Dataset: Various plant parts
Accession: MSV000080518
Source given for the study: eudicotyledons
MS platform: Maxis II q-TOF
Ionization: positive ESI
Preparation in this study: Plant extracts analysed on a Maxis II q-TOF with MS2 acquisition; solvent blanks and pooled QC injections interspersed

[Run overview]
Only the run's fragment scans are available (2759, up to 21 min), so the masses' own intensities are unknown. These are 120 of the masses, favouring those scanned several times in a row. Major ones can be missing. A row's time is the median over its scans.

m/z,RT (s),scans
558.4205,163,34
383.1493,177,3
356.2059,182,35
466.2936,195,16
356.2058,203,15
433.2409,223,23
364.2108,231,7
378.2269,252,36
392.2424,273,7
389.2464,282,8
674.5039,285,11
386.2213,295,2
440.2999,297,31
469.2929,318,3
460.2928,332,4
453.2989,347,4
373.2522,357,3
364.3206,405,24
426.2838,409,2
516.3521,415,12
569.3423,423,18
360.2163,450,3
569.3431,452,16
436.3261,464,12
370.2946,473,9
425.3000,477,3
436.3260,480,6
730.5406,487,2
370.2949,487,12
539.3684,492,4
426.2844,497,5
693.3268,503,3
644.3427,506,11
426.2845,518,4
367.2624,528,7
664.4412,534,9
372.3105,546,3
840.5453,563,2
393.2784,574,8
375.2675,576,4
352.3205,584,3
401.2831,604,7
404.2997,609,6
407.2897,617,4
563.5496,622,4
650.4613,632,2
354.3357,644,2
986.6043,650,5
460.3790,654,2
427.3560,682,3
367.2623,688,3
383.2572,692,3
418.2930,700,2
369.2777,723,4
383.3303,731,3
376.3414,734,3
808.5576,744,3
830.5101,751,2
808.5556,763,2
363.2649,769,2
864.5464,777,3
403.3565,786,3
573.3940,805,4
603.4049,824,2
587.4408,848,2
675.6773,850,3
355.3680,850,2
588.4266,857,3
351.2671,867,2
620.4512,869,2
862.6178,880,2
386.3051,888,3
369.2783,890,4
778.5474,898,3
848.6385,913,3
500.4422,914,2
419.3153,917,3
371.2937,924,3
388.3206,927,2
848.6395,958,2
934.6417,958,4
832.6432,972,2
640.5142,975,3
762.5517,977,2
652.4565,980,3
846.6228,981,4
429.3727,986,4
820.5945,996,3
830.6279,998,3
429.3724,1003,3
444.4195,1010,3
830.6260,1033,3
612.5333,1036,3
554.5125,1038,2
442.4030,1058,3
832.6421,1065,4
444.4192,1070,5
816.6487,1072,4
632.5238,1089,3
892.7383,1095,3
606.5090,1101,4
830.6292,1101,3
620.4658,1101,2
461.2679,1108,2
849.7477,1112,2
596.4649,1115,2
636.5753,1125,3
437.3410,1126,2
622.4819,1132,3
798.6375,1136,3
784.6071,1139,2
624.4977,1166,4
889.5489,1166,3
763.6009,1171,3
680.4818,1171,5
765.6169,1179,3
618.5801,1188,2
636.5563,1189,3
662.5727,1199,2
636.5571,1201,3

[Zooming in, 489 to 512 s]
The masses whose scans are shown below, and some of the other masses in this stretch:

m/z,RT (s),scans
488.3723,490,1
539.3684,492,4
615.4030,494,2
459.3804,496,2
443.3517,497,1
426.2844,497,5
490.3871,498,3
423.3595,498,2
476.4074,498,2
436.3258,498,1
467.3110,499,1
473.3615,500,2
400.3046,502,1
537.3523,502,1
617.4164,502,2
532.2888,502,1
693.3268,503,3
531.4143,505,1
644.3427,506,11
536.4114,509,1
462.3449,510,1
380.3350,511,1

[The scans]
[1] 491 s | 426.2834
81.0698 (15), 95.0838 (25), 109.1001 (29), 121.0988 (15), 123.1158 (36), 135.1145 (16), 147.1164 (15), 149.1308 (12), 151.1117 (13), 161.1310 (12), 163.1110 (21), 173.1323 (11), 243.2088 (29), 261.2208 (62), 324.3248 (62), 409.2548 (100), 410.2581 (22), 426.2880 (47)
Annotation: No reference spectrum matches. No formula scored well. By mass alone: 151.1117 C10H15O+, 109.1001 C8H13+, 81.0698 C6H9+.

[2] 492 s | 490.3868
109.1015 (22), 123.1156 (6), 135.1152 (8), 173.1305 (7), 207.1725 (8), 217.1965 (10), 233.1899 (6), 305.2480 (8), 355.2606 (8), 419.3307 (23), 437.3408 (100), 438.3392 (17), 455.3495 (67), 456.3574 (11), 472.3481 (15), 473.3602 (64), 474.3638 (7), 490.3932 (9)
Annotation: C30H52NO4+; most likely C30H48O4 as [M+NH4]+. No structure assigned. Estimated probability 0.94.
Fragment ions:
  m/z 473.3602 C30H49O4+ loss of NH3
  m/z 456.3574 C30H48O3+•
  m/z 455.3495 C30H47O3+ loss of H2O + NH3
  m/z 437.3408 C30H45O2+ loss of 2 H2O + NH3
  m/z 419.3307 C30H43O+
  m/z 233.1899 C16H25O+
  m/z 109.1015 C8H13+

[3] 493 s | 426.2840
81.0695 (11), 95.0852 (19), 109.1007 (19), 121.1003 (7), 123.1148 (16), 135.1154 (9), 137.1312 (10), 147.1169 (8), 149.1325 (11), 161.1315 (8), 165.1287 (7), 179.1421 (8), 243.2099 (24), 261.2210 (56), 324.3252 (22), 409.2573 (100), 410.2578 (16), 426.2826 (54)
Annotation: Ion formula probably C23H40NO6+. Estimated probability 0.79.
Fragment ions:
  m/z 426.2826 precursor
  m/z 409.2573 C23H37O6+ loss of NH3
  m/z 261.2210 C18H29O+
  m/z 243.2099 C18H27+
  m/z 179.1421 C12H19O+
  m/z 137.1312 C10H17+
  m/z 109.1007 C8H13+
  m/z 95.0852 C7H11+
  m/z 81.0695 C6H9+

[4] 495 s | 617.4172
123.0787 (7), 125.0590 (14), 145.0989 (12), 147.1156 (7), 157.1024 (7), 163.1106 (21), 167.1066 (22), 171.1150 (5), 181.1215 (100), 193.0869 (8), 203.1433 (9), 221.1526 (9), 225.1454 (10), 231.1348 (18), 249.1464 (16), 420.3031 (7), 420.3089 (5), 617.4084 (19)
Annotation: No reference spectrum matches. No formula scored well. By mass alone: 167.1066 C10H15O2+.

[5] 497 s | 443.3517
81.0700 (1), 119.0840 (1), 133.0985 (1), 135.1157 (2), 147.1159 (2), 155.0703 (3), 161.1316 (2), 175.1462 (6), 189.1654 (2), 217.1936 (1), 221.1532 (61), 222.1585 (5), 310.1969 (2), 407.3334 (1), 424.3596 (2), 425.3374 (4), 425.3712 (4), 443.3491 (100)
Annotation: Ion formula C29H47O3+; adduct and structure open. Estimated probability 0.97.
Fragment ions:
  m/z 443.3491 precursor
  m/z 221.1532 C14H21O2+
  m/z 155.0703 C8H11O3+

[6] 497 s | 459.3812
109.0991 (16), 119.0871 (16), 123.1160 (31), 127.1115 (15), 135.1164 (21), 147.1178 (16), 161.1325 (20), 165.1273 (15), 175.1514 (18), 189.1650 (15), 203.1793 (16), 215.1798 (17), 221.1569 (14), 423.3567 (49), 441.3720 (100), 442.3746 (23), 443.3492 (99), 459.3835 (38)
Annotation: Ion formula probably C30H51O3+. Estimated probability 0.81.
Fragment ions:
  m/z 459.3835 precursor
  m/z 443.3492 C29H47O3+ loss of CH4
  m/z 441.3720 C30H49O2+ loss of H2O
  m/z 203.1793 C15H23+
  m/z 165.1273 C11H17O+
  m/z 127.1115 C8H15O+

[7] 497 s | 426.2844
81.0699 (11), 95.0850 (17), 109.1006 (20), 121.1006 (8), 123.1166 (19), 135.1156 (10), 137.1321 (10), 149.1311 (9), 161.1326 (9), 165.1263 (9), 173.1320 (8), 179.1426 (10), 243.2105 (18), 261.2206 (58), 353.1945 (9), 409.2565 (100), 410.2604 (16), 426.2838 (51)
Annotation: Ion formula probably C23H40NO6+. Estimated probability 0.79.
Fragment ions:
  m/z 426.2838 precursor
  m/z 409.2565 C23H37O6+ loss of NH3
  m/z 353.1945 C19H29O6+ loss of C4H11N
  m/z 261.2206 C18H29O+
  m/z 243.2105 C18H27+
  m/z 179.1426 C12H19O+
  m/z 165.1263 C11H17O+
  m/z 137.1321 C10H17+
  m/z 109.1006 C8H13+
  m/z 95.0850 C7H11+
  m/z 81.0699 C6H9+

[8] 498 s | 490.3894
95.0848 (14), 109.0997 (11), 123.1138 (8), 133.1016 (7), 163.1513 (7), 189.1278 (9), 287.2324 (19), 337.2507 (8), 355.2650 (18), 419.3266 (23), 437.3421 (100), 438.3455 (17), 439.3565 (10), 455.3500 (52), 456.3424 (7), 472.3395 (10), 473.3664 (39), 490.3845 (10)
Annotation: C30H52NO4+; most likely C30H48O4 as [M+NH4]+. No structure assigned.

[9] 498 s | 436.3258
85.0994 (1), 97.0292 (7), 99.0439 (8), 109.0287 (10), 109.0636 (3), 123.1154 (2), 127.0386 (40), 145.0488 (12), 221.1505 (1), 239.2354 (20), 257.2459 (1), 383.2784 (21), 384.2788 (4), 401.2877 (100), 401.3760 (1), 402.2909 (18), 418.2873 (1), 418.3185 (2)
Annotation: C22H46NO7+; most likely C22H42O7 as [M+NH4]+. No structure assigned. Estimated probability 0.98.
Structure candidates for C22H42O7 [M+NH4]+, most likely first:
  CCCCCCCCCCCCCCCC(=O)OCC1OC(O)C(O)C(O)C1O 0.14
  something else 0.86
Fragment ions:
  m/z 401.2877 C22H41O6+ loss of H2O + NH3
  m/z 383.2784 C22H39O5+ loss of 2 H2O + NH3
  m/z 239.2354 C16H31O+
  m/z 145.0488 C6H9O4+
  m/z 127.0386 C6H7O3+
  m/z 109.0287 C6H5O2+
  m/z 99.0439 C5H7O2+

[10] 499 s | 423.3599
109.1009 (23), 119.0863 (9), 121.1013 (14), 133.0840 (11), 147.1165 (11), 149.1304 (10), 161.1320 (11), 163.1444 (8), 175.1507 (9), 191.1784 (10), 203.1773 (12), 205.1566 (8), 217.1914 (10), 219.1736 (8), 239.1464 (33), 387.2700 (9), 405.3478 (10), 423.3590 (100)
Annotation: Ion formula probably C30H47O+. This scan alone may not settle the call.

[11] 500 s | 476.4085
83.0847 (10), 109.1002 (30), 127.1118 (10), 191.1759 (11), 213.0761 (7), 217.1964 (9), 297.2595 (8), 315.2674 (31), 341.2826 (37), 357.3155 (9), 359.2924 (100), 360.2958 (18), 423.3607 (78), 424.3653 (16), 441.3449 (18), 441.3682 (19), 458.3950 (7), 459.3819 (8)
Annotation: C30H54NO3+; most likely C30H50O3 as [M+NH4]+. No structure assigned. This scan alone may not settle the call. Estimated probability 0.90.
Fragment ions:
  m/z 459.3819 C30H51O3+ loss of NH3
  m/z 423.3607 C30H47O+ loss of 2 H2O + NH3
  m/z 359.2924 C24H39O2+
  m/z 357.3155 C25H41O+
  m/z 315.2674 C22H35O+
  m/z 127.1118 C8H15O+
  m/z 109.1002 C8H13+
  m/z 83.0847 C6H11+

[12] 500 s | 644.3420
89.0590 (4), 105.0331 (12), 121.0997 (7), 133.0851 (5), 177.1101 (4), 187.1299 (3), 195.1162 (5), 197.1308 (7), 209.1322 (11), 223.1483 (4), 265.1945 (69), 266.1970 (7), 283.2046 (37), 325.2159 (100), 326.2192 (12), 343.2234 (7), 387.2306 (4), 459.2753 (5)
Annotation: C35H50NO10+; most likely C35H46O10 as [M+NH4]+. No structure assigned. Estimated probability 0.91.
Fragment ions:
  m/z 387.2306 C27H31O2+
  m/z 325.2159 C22H29O2+
  m/z 283.2046 C20H27O+
  m/z 265.1945 C20H25+
  m/z 223.1483 C17H19+
  m/z 209.1322 C16H17+
  m/z 197.1308 C15H17+
  m/z 195.1162 C15H15+
  m/z 105.0331 C7H5O+

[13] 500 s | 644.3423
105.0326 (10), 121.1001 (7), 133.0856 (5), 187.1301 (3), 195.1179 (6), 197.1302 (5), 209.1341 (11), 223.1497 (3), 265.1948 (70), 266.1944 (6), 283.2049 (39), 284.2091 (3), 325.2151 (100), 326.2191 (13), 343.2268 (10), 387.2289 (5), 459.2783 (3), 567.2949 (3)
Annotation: C35H50NO10+; most likely C35H46O10 as [M+NH4]+. No structure assigned. Estimated probability 0.92.
Fragment ions:
  m/z 387.2289 C27H31O2+
  m/z 343.2268 C22H31O3+
  m/z 325.2151 C22H29O2+
  m/z 283.2049 C20H27O+
  m/z 266.1944 C12H28NO5+
  m/z 265.1948 C20H25+
  m/z 105.0326 C7H5O+

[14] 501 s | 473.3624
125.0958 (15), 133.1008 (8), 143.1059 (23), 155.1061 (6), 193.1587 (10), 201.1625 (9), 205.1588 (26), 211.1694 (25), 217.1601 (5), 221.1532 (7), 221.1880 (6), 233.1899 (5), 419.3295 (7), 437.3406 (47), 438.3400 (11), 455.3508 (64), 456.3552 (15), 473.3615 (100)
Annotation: Ion formula C30H49O4+; adduct and structure open. Estimated probability 1.00. Likely class: Prenol lipids.
Fragment ions:
  m/z 473.3615 precursor
  m/z 455.3508 C30H47O3+ loss of H2O
  m/z 437.3406 C30H45O2+ loss of 2 H2O
  m/z 419.3295 C30H43O+ loss of 3 H2O
  m/z 233.1899 C16H25O+
  m/z 221.1532 C14H21O2+
  m/z 211.1694 C13H23O2+
  m/z 205.1588 C14H21O+
  m/z 201.1625 C15H21+
  m/z 193.1587 C13H21O+
  m/z 155.1061 C9H15O2+
  m/z 143.1059 C8H15O2+
  m/z 125.0958 C8H13O+

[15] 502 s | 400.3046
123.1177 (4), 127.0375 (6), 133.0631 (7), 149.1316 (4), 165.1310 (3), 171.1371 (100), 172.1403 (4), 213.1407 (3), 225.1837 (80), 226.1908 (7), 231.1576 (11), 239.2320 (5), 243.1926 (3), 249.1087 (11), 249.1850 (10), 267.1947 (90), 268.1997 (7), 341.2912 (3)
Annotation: Ion formula C22H42NO5+; adduct and structure open. Estimated probability 0.96. Likely class: Prenol lipids.
Structure candidates for C22H38O5 [M+NH4]+, most likely first:
  misoprostol, CCCCC(C)(O)CC=CC1C(O)CC(=O)C1CCCCCCC(=O)OC 0.07
  15(R)-15-methyl Prostaglandin F2-alpha methyl ester, CCCCCC(C)(O)C=CC1C(O)CC(O)C1CC=CCCCC(=O)OC 0.05
  something else 0.88
Fragment ions:
  m/z 267.1947 C16H27O3+
  m/z 231.1576 C12H23O4+
  m/z 225.1837 C14H25O2+
  m/z 171.1371 C10H19O2+

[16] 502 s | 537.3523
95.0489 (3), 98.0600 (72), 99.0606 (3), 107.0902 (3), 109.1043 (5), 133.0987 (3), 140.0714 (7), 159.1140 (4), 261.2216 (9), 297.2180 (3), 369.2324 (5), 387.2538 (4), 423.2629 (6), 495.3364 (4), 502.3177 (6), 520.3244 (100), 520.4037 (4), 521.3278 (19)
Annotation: Ion formula probably C29H49N2O7+. Estimated probability 0.63.
Fragment ions:
  m/z 520.3244 C29H46NO7+ loss of NH3
  m/z 423.2629 C26H35N2O3+
  m/z 261.2216 C18H29O+
  m/z 98.0600 C5H8NO+

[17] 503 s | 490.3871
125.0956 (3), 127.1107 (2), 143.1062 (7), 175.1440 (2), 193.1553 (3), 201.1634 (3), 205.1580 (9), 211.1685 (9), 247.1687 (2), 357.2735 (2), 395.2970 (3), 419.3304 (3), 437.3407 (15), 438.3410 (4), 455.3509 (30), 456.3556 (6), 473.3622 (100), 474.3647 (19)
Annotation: Ion formula C30H52NO4+; adduct and structure open. Estimated probability 0.99.
Fragment ions:
  m/z 473.3622 C30H49O4+ loss of NH3
  m/z 455.3509 C30H47O3+ loss of H2O + NH3
  m/z 437.3407 C30H45O2+ loss of 2 H2O + NH3
  m/z 211.1685 C13H23O2+
  m/z 205.1580 C14H21O+
  m/z 143.1062 C8H15O2+

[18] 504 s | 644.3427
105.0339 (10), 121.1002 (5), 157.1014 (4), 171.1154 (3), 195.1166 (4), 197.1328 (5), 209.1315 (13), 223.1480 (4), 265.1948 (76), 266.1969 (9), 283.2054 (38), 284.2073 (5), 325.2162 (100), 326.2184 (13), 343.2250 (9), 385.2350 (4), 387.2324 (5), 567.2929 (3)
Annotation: C35H50NO10+; most likely C35H46O10 as [M+NH4]+. No structure assigned. Estimated probability 0.92.
Fragment ions:
  m/z 343.2250 C22H31O3+
  m/z 325.2162 C22H29O2+
  m/z 283.2054 C20H27O+
  m/z 265.1948 C20H25+
  m/z 223.1480 C17H19+
  m/z 209.1315 C16H17+
  m/z 105.0339 C7H5O+

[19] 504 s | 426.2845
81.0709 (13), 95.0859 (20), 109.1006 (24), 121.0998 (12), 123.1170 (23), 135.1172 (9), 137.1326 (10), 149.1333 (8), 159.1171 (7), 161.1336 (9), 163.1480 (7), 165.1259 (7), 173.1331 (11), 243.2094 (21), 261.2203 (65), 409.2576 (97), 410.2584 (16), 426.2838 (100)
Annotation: Ion formula probably C23H40NO6+. Estimated probability 0.79.
Fragment ions:
  m/z 426.2838 precursor
  m/z 409.2576 C23H37O6+ loss of NH3
  m/z 261.2203 C18H29O+
  m/z 243.2094 C18H27+
  m/z 165.1259 C11H17O+
  m/z 163.1480 C12H19+
  m/z 159.1171 C12H15+
  m/z 137.1326 C10H17+
  m/z 109.1006 C8H13+
  m/z 95.0859 C7H11+

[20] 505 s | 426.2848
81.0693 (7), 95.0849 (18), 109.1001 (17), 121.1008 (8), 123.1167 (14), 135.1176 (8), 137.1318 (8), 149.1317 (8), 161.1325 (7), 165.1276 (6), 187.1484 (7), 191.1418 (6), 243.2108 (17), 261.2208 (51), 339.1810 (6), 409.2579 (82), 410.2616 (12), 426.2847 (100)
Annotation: Ion formula probably C23H40NO6+. Estimated probability 0.79.
Fragment ions:
  m/z 426.2847 precursor
  m/z 409.2579 C23H37O6+ loss of NH3
  m/z 261.2208 C18H29O+
  m/z 243.2108 C18H27+
  m/z 191.1418 C13H19O+
  m/z 187.1484 C14H19+
  m/z 165.1276 C11H17O+
  m/z 137.1318 C10H17+
  m/z 109.1001 C8H13+
  m/z 95.0849 C7H11+
  m/z 81.0693 C6H9+

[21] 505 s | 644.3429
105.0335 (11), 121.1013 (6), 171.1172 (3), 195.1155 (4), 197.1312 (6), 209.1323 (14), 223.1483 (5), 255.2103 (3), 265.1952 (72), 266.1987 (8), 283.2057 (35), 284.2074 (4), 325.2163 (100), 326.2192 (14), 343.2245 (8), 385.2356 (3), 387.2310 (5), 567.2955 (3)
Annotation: C35H50NO10+; most likely C35H46O10 as [M+NH4]+. No structure assigned. Estimated probability 0.92.
Fragment ions:
  m/z 387.2310 C27H31O2+
  m/z 343.2245 C22H31O3+
  m/z 325.2163 C22H29O2+
  m/z 283.2057 C20H27O+
  m/z 265.1952 C20H25+
  m/z 223.1483 C17H19+
  m/z 209.1323 C16H17+
  m/z 197.1312 C15H17+
  m/z 105.0335 C7H5O+

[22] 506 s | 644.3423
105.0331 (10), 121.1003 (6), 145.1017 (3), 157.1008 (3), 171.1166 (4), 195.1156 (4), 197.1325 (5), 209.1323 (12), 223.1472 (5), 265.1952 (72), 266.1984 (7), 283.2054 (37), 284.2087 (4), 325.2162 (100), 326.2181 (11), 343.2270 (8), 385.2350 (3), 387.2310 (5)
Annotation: C35H50NO10+; most likely C35H46O10 as [M+NH4]+. No structure assigned. Estimated probability 0.92.
Fragment ions:
  m/z 387.2310 C27H31O2+
  m/z 343.2270 C22H31O3+
  m/z 325.2162 C22H29O2+
  m/z 283.2054 C20H27O+
  m/z 265.1952 C20H25+
  m/z 223.1472 C17H19+
  m/z 209.1323 C16H17+
  m/z 197.1325 C15H17+
  m/z 195.1156 C15H15+
  m/z 105.0331 C7H5O+

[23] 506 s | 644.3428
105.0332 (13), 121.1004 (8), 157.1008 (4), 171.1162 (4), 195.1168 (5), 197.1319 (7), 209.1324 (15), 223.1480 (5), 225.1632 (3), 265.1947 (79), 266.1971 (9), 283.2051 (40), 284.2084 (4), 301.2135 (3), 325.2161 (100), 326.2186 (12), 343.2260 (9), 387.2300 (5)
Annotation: C35H50NO10+; most likely C35H46O10 as [M+NH4]+. No structure assigned. Estimated probability 0.92.
Fragment ions:
  m/z 387.2300 C27H31O2+
  m/z 343.2260 C22H31O3+
  m/z 325.2161 C22H29O2+
  m/z 283.2051 C20H27O+
  m/z 265.1947 C20H25+
  m/z 223.1480 C17H19+
  m/z 209.1324 C16H17+
  m/z 197.1319 C15H17+
  m/z 195.1168 C15H15+
  m/z 105.0332 C7H5O+

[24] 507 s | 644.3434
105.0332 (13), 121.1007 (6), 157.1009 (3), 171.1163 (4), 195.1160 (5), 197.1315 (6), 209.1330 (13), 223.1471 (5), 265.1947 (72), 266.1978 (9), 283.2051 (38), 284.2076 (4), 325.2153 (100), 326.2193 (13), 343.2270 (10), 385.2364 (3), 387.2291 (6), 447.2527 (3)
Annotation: C35H50NO10+; most likely C35H46O10 as [M+NH4]+. No structure assigned. Estimated probability 0.92.
Fragment ions:
  m/z 387.2291 C27H31O2+
  m/z 343.2270 C22H31O3+
  m/z 325.2153 C22H29O2+
  m/z 283.2051 C20H27O+
  m/z 265.1947 C20H25+
  m/z 223.1471 C17H19+
  m/z 197.1315 C15H17+
  m/z 195.1160 C15H15+
  m/z 105.0332 C7H5O+

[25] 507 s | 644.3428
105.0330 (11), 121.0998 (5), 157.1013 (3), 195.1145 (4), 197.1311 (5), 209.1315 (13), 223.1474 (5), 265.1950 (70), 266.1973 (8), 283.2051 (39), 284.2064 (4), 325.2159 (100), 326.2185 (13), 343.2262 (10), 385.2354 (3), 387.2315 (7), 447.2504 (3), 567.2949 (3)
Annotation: C35H50NO10+; most likely C35H46O10 as [M+NH4]+. No structure assigned. Estimated probability 0.92.
Fragment ions:
  m/z 387.2315 C27H31O2+
  m/z 343.2262 C22H31O3+
  m/z 325.2159 C22H29O2+
  m/z 283.2051 C20H27O+
  m/z 265.1950 C20H25+
  m/z 223.1474 C17H19+
  m/z 209.1315 C16H17+
  m/z 197.1311 C15H17+
  m/z 105.0330 C7H5O+

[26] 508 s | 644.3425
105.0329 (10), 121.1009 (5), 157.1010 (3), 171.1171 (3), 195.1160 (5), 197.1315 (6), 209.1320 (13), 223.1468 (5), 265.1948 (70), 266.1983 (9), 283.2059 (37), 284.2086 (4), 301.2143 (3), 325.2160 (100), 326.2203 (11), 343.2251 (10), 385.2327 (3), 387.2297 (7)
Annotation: C35H50NO10+; most likely C35H46O10 as [M+NH4]+. No structure assigned. Estimated probability 0.92.
Fragment ions:
  m/z 387.2297 C27H31O2+
  m/z 343.2251 C22H31O3+
  m/z 325.2160 C22H29O2+
  m/z 283.2059 C20H27O+
  m/z 265.1948 C20H25+
  m/z 223.1468 C17H19+
  m/z 209.1320 C16H17+
  m/z 197.1315 C15H17+
  m/z 195.1160 C15H15+
  m/z 105.0329 C7H5O+

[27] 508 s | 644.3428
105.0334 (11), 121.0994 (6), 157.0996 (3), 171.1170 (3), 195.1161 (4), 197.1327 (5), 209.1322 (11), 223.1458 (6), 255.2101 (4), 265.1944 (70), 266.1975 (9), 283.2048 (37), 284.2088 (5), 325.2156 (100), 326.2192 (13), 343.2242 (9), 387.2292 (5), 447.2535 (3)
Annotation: C35H50NO10+; most likely C35H46O10 as [M+NH4]+. No structure assigned. Estimated probability 0.92.
Fragment ions:
  m/z 387.2292 C27H31O2+
  m/z 343.2242 C22H31O3+
  m/z 325.2156 C22H29O2+
  m/z 283.2048 C20H27O+
  m/z 265.1944 C20H25+
  m/z 209.1322 C16H17+
  m/z 197.1327 C15H17+
  m/z 105.0334 C7H5O+

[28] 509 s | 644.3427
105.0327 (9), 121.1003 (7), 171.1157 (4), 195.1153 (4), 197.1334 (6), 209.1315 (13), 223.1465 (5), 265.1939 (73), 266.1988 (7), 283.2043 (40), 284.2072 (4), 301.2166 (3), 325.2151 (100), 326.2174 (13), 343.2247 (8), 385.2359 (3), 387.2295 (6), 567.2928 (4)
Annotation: C35H50NO10+; most likely C35H46O10 as [M+NH4]+. No structure assigned. Estimated probability 0.92.
Fragment ions:
  m/z 387.2295 C27H31O2+
  m/z 343.2247 C22H31O3+
  m/z 325.2151 C22H29O2+
  m/z 283.2043 C20H27O+
  m/z 265.1939 C20H25+
  m/z 223.1465 C17H19+
  m/z 209.1315 C16H17+
  m/z 195.1153 C15H15+
  m/z 105.0327 C7H5O+

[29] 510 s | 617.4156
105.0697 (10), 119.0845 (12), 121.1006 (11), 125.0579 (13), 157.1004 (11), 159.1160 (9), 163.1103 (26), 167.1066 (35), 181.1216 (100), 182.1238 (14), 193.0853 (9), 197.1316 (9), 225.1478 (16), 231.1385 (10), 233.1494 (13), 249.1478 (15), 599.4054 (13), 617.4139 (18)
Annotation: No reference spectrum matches. No formula scored well. Mass differences fit H2O to 599.4054. By mass alone: 167.1066 C10H15O2+, 159.1160 C12H15+, 157.1004 C12H13+, 119.0845 C9H11+, 105.0697 C8H9+.

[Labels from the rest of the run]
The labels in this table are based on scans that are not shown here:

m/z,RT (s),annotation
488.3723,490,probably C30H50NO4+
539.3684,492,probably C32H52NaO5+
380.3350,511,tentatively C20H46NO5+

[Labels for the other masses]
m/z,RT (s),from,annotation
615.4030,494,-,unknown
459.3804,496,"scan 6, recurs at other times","tentatively C30H51O3+ (perhaps background, or a peak's tail)"
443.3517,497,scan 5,C29H47O3+
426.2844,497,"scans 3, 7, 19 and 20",tentatively C23H40NO6+
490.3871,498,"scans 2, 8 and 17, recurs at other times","probably C30H48O4 [M+NH4]+ (perhaps background, or a peak's tail)"
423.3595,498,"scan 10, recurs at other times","tentatively C30H47O+ (perhaps background, or a peak's tail)"
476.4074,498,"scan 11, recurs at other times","probably C30H50O3 [M+NH4]+ (perhaps background, or a peak's tail)"
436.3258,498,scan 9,probably C22H42O7 [M+NH4]+
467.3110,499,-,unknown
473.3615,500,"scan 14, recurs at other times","C30H49O4+ (perhaps background, or a peak's tail)"
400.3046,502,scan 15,C22H42NO5+
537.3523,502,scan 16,tentatively C29H49N2O7+
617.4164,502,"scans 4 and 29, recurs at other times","unknown (perhaps background, or a peak's tail)"
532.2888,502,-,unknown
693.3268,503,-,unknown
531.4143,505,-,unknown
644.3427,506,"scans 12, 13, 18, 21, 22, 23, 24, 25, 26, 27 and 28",probably C35H46O10 [M+NH4]+
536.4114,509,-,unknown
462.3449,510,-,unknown